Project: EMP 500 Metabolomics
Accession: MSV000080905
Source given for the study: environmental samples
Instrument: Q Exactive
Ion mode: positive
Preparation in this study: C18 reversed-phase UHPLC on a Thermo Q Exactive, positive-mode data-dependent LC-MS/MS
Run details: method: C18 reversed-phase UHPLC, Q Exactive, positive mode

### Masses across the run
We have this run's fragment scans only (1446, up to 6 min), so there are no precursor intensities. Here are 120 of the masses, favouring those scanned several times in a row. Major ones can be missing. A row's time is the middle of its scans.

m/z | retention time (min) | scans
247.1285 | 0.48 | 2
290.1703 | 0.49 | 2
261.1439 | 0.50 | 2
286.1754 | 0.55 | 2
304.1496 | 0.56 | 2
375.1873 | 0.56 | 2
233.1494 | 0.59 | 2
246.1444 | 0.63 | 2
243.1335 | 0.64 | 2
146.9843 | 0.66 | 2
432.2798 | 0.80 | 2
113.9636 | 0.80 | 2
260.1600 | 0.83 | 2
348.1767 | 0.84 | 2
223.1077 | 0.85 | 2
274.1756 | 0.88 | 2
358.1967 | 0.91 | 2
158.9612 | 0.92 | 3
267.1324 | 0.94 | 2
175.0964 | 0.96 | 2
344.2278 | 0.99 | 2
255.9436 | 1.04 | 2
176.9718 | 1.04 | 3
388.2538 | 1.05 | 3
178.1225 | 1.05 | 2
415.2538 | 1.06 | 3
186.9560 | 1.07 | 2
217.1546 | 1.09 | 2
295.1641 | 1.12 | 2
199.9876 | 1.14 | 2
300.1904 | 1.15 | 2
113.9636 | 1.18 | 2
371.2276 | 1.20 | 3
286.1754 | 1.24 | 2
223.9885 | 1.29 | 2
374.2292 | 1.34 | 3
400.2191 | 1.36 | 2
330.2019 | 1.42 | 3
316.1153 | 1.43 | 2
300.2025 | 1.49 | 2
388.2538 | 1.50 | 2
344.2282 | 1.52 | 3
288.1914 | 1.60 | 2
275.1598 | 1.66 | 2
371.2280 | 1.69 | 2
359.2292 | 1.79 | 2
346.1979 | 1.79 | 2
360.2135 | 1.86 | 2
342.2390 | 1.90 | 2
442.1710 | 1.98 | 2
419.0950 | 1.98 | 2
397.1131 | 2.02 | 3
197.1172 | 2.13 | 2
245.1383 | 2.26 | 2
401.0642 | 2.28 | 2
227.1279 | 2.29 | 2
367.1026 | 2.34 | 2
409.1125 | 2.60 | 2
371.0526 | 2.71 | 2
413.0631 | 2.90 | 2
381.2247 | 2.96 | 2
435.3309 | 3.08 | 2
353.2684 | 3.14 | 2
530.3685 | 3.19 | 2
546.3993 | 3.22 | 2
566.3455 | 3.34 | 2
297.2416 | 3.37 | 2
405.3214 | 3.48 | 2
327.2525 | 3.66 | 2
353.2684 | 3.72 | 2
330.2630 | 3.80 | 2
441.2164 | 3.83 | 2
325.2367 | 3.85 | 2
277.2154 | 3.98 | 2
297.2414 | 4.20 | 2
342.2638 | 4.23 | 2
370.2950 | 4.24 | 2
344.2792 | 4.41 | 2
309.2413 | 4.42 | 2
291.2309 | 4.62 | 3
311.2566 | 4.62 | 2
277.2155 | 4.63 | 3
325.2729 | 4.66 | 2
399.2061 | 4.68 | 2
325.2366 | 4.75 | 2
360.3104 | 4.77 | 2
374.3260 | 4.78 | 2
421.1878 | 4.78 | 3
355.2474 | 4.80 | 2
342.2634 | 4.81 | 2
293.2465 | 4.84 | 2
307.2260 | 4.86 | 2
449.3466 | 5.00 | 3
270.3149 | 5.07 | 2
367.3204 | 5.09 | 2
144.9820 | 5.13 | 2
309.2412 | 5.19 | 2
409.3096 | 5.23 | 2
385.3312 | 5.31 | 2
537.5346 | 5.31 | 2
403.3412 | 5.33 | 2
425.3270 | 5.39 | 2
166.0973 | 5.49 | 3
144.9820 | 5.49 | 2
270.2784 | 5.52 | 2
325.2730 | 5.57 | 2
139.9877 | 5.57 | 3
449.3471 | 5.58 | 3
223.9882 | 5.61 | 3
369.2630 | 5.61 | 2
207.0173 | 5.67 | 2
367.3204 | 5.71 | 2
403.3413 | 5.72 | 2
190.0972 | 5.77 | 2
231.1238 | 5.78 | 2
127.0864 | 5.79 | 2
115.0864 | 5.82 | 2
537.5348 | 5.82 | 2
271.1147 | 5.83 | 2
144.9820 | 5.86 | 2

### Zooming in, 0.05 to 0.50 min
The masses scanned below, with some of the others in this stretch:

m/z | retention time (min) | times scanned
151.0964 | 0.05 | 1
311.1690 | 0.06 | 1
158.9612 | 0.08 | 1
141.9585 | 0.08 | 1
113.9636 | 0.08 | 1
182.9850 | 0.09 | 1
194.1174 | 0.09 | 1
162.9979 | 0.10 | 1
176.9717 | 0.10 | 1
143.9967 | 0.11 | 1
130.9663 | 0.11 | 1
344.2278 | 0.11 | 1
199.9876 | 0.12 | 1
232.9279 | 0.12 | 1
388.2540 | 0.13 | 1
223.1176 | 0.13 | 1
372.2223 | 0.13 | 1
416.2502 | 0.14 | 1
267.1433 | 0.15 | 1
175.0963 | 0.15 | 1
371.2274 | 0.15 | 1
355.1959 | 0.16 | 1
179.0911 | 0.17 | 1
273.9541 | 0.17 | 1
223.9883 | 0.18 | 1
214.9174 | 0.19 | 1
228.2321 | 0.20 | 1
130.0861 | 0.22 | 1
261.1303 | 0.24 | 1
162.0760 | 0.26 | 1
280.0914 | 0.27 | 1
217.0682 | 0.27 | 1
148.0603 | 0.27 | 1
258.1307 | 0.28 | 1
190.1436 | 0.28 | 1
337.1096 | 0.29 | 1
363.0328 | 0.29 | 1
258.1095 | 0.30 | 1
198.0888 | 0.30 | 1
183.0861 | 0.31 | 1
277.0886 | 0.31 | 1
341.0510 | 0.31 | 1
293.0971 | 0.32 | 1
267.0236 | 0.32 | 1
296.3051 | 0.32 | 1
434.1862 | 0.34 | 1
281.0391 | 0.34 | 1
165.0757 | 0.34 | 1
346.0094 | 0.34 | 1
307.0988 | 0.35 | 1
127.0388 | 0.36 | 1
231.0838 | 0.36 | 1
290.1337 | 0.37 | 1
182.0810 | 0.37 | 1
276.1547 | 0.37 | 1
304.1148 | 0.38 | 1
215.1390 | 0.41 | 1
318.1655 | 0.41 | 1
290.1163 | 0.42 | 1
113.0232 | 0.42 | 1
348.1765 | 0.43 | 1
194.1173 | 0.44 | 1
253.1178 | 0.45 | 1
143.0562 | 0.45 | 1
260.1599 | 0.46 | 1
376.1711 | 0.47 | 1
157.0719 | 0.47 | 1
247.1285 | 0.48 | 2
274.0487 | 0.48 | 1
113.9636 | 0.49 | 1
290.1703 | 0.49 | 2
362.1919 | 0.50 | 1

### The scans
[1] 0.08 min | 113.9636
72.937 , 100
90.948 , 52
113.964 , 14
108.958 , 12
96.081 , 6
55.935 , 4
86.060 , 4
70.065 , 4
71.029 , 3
Likely iron adduct ion: FeC2H4NO+.

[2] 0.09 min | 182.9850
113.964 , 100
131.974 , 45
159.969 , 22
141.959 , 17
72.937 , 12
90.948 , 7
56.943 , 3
Reads as inorganic or metal-containing ion.

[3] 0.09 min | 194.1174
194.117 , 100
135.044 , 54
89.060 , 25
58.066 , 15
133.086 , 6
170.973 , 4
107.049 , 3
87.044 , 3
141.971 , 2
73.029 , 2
Best ion formula, uncertain: C11H16NO2+.
Chance of each structure for C11H16NO2 [M]+:
  (3-carboxyphenyl)methyl-trimethylazanium, C[N+](C)(C)Cc1cccc(C(=O)O)c1, p=0.47
  (4-carboxyphenyl)methyl-trimethylazanium, C[N+](C)(C)Cc1ccc(C(=O)O)cc1, p=0.05
  not listed, p=0.48
Peak formulas, by exact mass:
  58.066 = C3H8N+
  87.044 = C4H7O2+
  107.049 = C7H7O+ loss of C4H9NO
  135.044 = C8H7O2+ loss of C3H9N
  194.117 = C11H16NO2+ precursor

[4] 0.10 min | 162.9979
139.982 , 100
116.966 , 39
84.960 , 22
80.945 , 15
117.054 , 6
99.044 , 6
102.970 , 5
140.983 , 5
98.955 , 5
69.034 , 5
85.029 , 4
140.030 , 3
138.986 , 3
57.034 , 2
Reads as inorganic or metal-containing ion. This scan alone may not settle the call.

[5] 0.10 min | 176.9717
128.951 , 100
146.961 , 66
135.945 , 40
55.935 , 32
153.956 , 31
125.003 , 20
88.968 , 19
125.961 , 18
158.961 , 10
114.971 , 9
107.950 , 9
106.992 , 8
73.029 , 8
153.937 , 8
Reads as inorganic or metal-containing ion.

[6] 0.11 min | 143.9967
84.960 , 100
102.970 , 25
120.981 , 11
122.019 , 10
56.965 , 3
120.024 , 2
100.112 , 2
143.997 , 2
Reads as inorganic or metal-containing ion.

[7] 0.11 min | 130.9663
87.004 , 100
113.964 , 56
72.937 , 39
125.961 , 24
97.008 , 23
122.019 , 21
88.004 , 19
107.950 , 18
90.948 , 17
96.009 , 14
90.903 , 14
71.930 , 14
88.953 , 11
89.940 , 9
Likely iron adduct ion: FeC2H5NO2+.

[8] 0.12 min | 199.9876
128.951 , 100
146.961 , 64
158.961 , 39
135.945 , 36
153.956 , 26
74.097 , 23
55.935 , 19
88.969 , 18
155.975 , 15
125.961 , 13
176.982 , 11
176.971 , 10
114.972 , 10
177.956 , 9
Reads as inorganic or metal-containing ion.

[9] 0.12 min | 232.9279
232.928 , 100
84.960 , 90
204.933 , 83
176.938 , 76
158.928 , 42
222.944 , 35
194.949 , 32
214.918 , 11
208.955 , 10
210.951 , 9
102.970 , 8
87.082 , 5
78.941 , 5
Reads as inorganic or metal-containing ion.

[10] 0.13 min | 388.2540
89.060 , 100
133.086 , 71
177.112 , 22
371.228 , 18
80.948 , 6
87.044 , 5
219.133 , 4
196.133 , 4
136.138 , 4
[M+NH4]+ of C16H34O9, probably Octaethylene glycol, OCCOCCOCCOCCOCCOCCOCCOCCO. Likely class: Organooxygen compounds.
Chance of each structure for C16H34O9 [M+NH4]+:
  Octaethylene glycol, OCCOCCOCCOCCOCCOCCOCCOCCO, p=0.89
  not listed, p=0.11
Peak formulas, by exact mass:
  87.044 = C4H7O2+
  89.060 = C4H9O2+ from *CCOCCO
  133.086 = C6H13O3+ from *CCOCCOCCO
  177.112 = C8H17O4+ from *CCOCCOCCOCCO
  196.133 = C11H18NO2+
  371.228 = C16H35O9+ loss of NH3

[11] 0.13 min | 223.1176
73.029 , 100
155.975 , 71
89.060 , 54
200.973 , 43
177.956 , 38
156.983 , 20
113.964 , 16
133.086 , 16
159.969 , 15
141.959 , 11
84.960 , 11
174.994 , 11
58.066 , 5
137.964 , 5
[M+H]+ of C9H18O6, probably 2-[2-[2-(2-hydroxyethoxy)ethoxy]ethoxy]ethyl formate, O=COCCOCCOCCOCCO. Much of the strong signal is not assigned to this ion.

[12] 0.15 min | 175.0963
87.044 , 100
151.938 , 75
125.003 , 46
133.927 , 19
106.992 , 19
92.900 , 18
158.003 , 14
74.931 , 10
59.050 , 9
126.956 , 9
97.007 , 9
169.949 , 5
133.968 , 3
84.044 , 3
Composition C8H15O4+; not identified further. This scan alone may not settle the call. Much of the strong signal is not assigned to this ion.

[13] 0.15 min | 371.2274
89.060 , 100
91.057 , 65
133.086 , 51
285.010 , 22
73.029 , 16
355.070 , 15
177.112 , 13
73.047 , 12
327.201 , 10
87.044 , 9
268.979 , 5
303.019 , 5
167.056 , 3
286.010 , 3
Comes out with scan 10, and the two masses fit one molecule, C16H34O9, as [M+NH4]+ there and [M+H]+ here. Likely Octaethylene glycol, OCCOCCOCCOCCOCCOCCOCCOCCO or a close isomer (C16H34O9, [M+H]+). Likely class: Organooxygen compounds.
Chance of each structure for C16H34O9 [M+H]+:
  Octaethylene glycol, OCCOCCOCCOCCOCCOCCOCCOCCO, p=0.44
  not listed, p=0.56
Peak formulas, by exact mass:
  73.029 = C3H5O2+
  87.044 = C4H7O2+
  89.060 = C4H9O2+
  133.086 = C6H13O3+
  177.112 = C8H17O4+
  327.201 = C14H31O8+ loss of C2H4O

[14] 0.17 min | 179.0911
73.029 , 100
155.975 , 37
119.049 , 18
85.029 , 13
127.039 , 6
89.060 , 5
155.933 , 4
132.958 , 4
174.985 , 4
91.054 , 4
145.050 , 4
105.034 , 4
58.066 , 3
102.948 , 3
Best ion formula, uncertain: C7H15O5+.
Chance of each structure for C7H14O5 [M+H]+:
  2-ethoxyoxane-3,4,5-triol, CCOC1OCC(O)C(O)C1O, p=0.14
  OCCOCCOC1OCCO1 (in silico), p=0.07
  2-[2-(2-hydroxyethoxy)ethoxy]ethyl formate, O=COCCOCCOCCO, p=0.04
  4-(1,3-dioxolan-2-yl)butane-1,2,3-triol, OCC(O)C(O)CC1OCCO1, p=0.04
  not listed, p=0.71
Peak formulas, by exact mass:
  73.029 = C3H5O2+
  85.029 = C4H5O2+
  89.060 = C4H9O2+ loss of C3H6O3
  127.039 = C6H7O3+

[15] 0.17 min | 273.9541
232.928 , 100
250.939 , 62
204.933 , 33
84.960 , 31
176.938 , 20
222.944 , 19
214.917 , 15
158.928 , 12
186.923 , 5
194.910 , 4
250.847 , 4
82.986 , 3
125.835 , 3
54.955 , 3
Reads as inorganic or metal-containing ion.

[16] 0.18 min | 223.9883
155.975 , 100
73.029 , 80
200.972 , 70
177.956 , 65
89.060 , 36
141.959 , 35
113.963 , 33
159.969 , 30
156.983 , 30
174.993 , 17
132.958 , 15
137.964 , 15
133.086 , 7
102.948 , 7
Reads as inorganic or metal-containing ion.

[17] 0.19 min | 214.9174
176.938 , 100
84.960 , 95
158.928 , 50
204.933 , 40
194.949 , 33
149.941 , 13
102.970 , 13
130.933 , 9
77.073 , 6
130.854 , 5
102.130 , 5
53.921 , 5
Reads as inorganic or metal-containing ion.

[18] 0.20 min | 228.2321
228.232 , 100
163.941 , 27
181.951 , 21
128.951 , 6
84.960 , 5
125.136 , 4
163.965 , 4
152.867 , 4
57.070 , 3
Reads as inorganic or metal-containing ion.

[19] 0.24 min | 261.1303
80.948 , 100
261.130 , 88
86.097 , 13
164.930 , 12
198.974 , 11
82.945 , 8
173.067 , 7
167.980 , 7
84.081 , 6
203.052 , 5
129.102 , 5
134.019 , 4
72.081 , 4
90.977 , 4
Reads as inorganic or metal-containing ion. This scan alone may not settle the call.

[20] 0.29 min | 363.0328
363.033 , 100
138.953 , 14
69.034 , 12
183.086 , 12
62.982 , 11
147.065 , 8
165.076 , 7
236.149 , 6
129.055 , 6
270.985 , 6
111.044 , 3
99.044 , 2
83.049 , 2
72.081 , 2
By mass alone: 99.044 C5H7O2+, 83.049 C5H7O+, 72.081 C4H10N+, 69.034 C4H5O+.

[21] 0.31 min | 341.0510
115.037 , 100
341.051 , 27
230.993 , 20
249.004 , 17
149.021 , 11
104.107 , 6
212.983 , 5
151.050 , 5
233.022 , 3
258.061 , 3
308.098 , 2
Tentatively O=S(=O)(O)CC1OC(OCC(O)CO)C(O)C(O)C1O or a related isomer (C9H18O10S, [M+Na]+). Likely class: Glycerolipids.
Peak formulas, by exact mass:
  115.037 = C3H8NaO3+
  249.004 = C6H10NaO7S+ loss of C3H8O3
  341.051 = C9H18NaO10S+ precursor

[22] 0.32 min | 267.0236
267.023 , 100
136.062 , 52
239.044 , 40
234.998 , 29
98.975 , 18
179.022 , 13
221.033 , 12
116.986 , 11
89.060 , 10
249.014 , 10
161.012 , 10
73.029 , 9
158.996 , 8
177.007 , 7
Neutral losses: H2O to 249.014, CH4O to 234.998. By mass alone: 73.029 C3H5O2+.

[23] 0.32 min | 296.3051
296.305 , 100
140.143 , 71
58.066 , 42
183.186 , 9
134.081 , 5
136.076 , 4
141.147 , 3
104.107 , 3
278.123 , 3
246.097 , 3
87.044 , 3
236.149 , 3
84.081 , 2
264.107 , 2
Best ion formula, uncertain: C18H38N3+.
Peak formulas, by exact mass:
  58.066 = C3H8N+
  140.143 = C9H18N+
  183.186 = C11H23N2+
  296.305 = C18H38N3+ precursor

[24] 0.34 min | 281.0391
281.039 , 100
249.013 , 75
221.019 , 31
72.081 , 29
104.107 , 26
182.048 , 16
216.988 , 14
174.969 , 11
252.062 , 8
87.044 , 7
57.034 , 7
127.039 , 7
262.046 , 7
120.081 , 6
Best ion formula, uncertain: C7H15NaO8P+.
Peak formulas, by exact mass:
  57.034 = C3H5O+
  87.044 = C4H7O2+
  127.039 = C6H7O3+
  221.019 = C5H11NaO6P+ loss of C2H4O2
  249.013 = C6H11NaO7P+ loss of CH4O
  281.039 = C7H15NaO8P+ precursor

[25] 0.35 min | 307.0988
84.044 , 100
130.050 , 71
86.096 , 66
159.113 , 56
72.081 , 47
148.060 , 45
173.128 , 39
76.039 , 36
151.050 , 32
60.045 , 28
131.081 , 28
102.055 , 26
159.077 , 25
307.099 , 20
By mass alone: 102.055 C4H8NO2+, 86.096 C5H12N+, 84.044 C4H6NO+, 76.039 C2H6NO2+, 72.081 C4H10N+, 60.045 C2H6NO+. Commonly read as 86.096 (leucine or isoleucine immonium), 84.044 (glutamate or glutamine fragment), though other structures fit.

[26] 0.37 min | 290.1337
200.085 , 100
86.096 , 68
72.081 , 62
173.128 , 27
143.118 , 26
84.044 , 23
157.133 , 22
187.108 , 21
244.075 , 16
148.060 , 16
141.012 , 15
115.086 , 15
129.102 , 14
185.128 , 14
Ion C11H20N3O6+, likely [M+H]+ of C11H19N3O6; structure open. Likely class: Carboxylic acids and derivatives.
Peak formulas, by exact mass:
  72.081 = C4H10N+
  84.044 = C4H6NO+
  86.096 = C5H12N+
  115.086 = C5H11N2O+
  129.102 = C6H13N2O+
  143.118 = C7H15N2O+
  148.060 = C5H10NO4+
  157.133 = C8H17N2O+
  173.128 = C8H17N2O2+
  185.128 = C9H17N2O2+
  187.108 = C8H15N2O3+

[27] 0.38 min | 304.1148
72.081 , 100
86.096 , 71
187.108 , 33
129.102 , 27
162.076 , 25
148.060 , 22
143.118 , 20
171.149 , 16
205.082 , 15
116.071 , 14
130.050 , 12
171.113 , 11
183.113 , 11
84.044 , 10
By mass alone: 130.050 C5H8NO3+, 116.071 C5H10NO2+, 86.096 C5H12N+, 84.044 C4H6NO+, 72.081 C4H10N+. Commonly read as 86.096 (leucine or isoleucine immonium), though other structures fit.

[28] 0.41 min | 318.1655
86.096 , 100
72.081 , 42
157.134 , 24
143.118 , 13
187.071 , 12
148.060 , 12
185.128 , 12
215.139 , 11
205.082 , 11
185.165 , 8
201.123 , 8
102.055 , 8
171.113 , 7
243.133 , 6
Ion C13H24N3O6+, likely [M+H]+ of C13H23N3O6; structure open.
Chance of each structure for C13H23N3O6 [M+H]+:
  Ala-Val-Glu, CC(N)C(=O)NC(C(=O)NC(CCC(=O)O)C(=O)O)C(C)C, p=0.09
  Val-Ala-Glu, CC(NC(=O)C(N)C(C)C)C(=O)NC(CCC(=O)O)C(=O)O, p=0.07
  Gly-Ile-Glu, CCC(C)C(NC(=O)CN)C(=O)NC(CCC(=O)O)C(=O)O, p=0.03
  not listed, p=0.81
Peak formulas, by exact mass:
  72.081 = C4H10N+
  86.096 = C5H12N+
  102.055 = C4H8NO2+
  143.118 = C7H15N2O+
  148.060 = C5H10NO4+
  157.134 = C8H17N2O+
  171.113 = C8H15N2O2+
  185.128 = C9H17N2O2+
  185.165 = C10H21N2O+
  187.071 = C7H11N2O4+
  201.123 = C9H17N2O3+
  205.082 = C7H13N2O5+
  215.139 = C10H19N2O3+
  243.133 = C11H19N2O4+ loss of C2H5NO2

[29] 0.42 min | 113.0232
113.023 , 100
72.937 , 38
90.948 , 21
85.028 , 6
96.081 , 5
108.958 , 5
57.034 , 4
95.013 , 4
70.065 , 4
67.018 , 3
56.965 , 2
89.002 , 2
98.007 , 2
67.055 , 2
Best ion formula, uncertain: C5H5O3+.

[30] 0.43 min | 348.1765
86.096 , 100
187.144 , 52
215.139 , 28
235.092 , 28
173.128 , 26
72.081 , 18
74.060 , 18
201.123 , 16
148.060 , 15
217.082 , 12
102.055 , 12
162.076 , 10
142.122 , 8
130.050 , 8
Ion C14H26N3O7+, likely [M+H]+ of C14H25N3O7; structure open. Likely class: Polypeptides.
Chance of each structure for C14H25N3O7 [M+H]+:
  Leu-Ser-Glu, CC(C)CC(N)C(=O)NC(CO)C(=O)NC(CCC(=O)O)C(=O)O, p=0.14
  not listed, p=0.86
Peak formulas, by exact mass:
  72.081 = C4H10N+
  74.060 = C3H8NO+
  86.096 = C5H12N+
  102.055 = C4H8NO2+
  130.050 = C5H8NO3+
  142.122 = C8H16NO+
  148.060 = C5H10NO4+
  162.076 = C6H12NO4+
  173.128 = C8H17N2O2+
  187.144 = C9H19N2O2+
  201.123 = C9H17N2O3+
  215.139 = C10H19N2O3+
  217.082 = C8H13N2O5+
  235.092 = C8H15N2O6+

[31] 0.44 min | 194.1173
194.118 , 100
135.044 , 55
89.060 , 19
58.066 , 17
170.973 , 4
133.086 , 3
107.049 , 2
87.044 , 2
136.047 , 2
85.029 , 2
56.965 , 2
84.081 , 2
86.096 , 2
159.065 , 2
Composition C11H16NO2+; not identified further.
Chance of each structure for C11H16NO2 [M]+:
  (4-carboxyphenyl)methyl-trimethylazanium, C[N+](C)(C)Cc1ccc(C(=O)O)cc1, p=0.15
  C[N+](C)(C)CC(=O)c1ccc(O)cc1 (in silico), p=0.07
  not listed, p=0.78
Peak formulas, by exact mass:
  58.066 = C3H8N+
  87.044 = C4H7O2+
  107.049 = C7H7O+ loss of C4H9NO
  135.044 = C8H7O2+ loss of C3H9N
  194.118 = C11H16NO2+ precursor

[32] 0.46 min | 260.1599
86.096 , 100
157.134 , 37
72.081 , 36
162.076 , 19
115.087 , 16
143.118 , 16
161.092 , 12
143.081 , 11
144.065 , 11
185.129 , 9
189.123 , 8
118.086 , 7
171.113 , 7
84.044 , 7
Ion C11H22N3O4+, likely [M+H]+ of C11H21N3O4; structure open. Likely class: Carboxylic acids and derivatives.
Chance of each structure for C11H21N3O4 [M+H]+:
  Gln-Ile, CCC(C)C(NC(=O)C(N)CCC(N)=O)C(=O)O, p=0.12
  not listed, p=0.88
Peak formulas, by exact mass:
  72.081 = C4H10N+
  84.044 = C4H6NO+
  86.096 = C5H12N+
  115.087 = C5H11N2O+
  118.086 = C5H12NO2+
  143.081 = C6H11N2O2+
  143.118 = C7H15N2O+
  144.065 = C6H10NO3+
  157.134 = C8H17N2O+
  161.092 = C6H13N2O3+ loss of C5H9NO
  162.076 = C6H12NO4+ loss of C5H10N2
  171.113 = C8H15N2O2+ loss of C3H7NO2
  185.129 = C9H17N2O2+ loss of C2H5NO2
  189.123 = C8H17N2O3+ loss of C3H5NO

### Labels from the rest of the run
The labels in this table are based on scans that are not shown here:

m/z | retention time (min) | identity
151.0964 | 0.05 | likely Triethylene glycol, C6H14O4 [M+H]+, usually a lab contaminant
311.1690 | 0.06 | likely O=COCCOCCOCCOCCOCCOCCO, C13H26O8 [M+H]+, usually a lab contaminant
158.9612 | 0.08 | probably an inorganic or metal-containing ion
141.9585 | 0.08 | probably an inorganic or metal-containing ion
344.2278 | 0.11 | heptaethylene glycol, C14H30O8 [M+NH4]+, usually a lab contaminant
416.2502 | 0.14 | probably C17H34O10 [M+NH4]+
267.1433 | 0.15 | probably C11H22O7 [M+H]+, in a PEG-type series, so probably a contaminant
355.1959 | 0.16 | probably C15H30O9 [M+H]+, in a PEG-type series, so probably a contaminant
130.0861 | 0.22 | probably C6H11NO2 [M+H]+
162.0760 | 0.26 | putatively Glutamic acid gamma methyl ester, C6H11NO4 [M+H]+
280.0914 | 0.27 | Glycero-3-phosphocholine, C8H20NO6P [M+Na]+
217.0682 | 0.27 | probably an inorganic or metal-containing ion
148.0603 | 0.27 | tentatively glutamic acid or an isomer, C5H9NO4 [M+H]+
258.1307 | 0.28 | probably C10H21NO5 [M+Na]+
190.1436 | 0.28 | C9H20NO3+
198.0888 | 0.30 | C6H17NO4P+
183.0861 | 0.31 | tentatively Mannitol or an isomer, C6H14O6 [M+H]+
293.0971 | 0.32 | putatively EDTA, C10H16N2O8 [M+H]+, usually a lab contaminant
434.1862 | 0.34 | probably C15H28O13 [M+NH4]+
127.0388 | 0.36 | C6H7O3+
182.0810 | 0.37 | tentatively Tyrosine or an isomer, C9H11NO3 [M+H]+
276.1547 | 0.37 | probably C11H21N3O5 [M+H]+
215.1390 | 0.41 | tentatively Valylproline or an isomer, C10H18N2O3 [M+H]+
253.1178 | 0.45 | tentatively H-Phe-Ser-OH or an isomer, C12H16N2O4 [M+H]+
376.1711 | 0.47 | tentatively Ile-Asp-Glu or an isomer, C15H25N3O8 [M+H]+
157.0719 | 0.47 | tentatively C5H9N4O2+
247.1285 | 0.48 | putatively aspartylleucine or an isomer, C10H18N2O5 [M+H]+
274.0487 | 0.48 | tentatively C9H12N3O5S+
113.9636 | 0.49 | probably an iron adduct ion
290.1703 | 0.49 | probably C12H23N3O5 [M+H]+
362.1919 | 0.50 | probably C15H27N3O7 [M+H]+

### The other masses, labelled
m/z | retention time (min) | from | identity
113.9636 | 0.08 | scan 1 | probably an iron adduct ion
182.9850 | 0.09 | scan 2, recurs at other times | probably an inorganic or metal-containing ion (perhaps background, or a peak's tail)
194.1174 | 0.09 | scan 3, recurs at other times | tentatively C11H16NO2+ (perhaps background, or a peak's tail)
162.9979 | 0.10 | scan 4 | probably an inorganic or metal-containing ion
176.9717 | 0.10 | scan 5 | probably an inorganic or metal-containing ion
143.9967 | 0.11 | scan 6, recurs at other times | probably an inorganic or metal-containing ion (perhaps background, or a peak's tail)
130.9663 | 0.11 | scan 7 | probably an iron adduct ion
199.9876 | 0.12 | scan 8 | probably an inorganic or metal-containing ion
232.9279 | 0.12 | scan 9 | probably an inorganic or metal-containing ion
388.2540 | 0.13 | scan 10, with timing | probably [M+NH4]+ of the molecule that gives 371.2274 (likely Octaethylene glycol or an isomer), usually a lab contaminant
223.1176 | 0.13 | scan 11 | likely 2-[2-[2-(2-hydroxyethoxy)ethoxy]ethoxy]ethyl formate, C9H18O6 [M+H]+ (the spectrum may be mixed), usually a lab contaminant
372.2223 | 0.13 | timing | probably [M+NH4]+ of the molecule that gives 355.1959 (C15H30O9), in a PEG-type series, so probably a contaminant
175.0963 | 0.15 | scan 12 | probably C8H15O4+ (the spectrum may be mixed)
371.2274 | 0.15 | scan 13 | likely Octaethylene glycol or an isomer, C16H34O9 [M+H]+, usually a lab contaminant
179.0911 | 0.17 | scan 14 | tentatively C7H15O5+, in a PEG-type series, so probably a contaminant
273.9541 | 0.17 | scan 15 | probably an inorganic or metal-containing ion
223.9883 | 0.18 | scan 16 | probably an inorganic or metal-containing ion
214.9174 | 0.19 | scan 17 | probably an inorganic or metal-containing ion
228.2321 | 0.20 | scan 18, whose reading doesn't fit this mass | unknown
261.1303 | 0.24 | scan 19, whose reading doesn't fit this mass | unknown
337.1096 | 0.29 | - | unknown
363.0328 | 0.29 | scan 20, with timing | probably [M+2Na-H]+ of the molecule that gives 341.0510 (tentatively O=S(=O)(O)CC1OC(OCC(O)CO)C(O)C(O)C1O or an isomer)
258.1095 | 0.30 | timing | probably [M+H]+ of the molecule that gives 280.0914 (Glycero-3-phosphocholine)
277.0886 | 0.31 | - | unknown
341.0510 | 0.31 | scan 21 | tentatively O=S(=O)(O)CC1OC(OCC(O)CO)C(O)C(O)C1O or an isomer, C9H18O10S [M+Na]+
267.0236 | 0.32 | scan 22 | unknown
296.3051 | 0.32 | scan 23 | tentatively C18H38N3+
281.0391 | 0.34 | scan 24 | tentatively C7H15NaO8P+
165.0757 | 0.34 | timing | probably [M+H-H2O]+ of the molecule that gives 183.0861 (tentatively Mannitol or an isomer)
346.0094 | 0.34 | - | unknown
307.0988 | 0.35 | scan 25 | unknown
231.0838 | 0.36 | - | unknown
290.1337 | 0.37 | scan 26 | probably C11H19N3O6 [M+H]+
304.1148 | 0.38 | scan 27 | unknown
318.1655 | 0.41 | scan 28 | probably C13H23N3O6 [M+H]+
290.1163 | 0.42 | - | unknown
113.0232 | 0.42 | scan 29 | tentatively C5H5O3+
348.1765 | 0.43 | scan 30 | probably C14H25N3O7 [M+H]+
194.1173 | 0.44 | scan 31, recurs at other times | C11H16NO2+ (perhaps background, or a peak's tail)
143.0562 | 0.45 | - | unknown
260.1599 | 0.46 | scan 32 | probably C11H21N3O4 [M+H]+

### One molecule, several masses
- At 0.15 min, 2 masses probably come from one molecule, likely Octaethylene glycol or an isomer (C16H34O9), usually a lab contaminant: 371.2274 [M+H]+ and 388.2540 [M+NH4]+.
- At 0.16 min, 2 masses probably come from one molecule, C15H30O9, in a PEG-type series, so probably a contaminant: 355.1959 [M+H]+ and 372.2223 [M+NH4]+.
- At 0.27 min, 2 masses probably come from one molecule, Glycero-3-phosphocholine (C8H20NO6P): 280.0914 [M+Na]+ and 258.1095 [M+H]+.
- At 0.31 min, 2 masses probably come from one molecule, tentatively Mannitol or an isomer (C6H14O6): 183.0861 [M+H]+ and 165.0757 [M+H-H2O]+.
- At 0.31 min, 2 masses probably come from one molecule, tentatively O=S(=O)(O)CC1OC(OCC(O)CO)C(O)C(O)C1O or an isomer (C9H18O10S): 341.0510 [M+Na]+ and 363.0328 [M+2Na-H]+.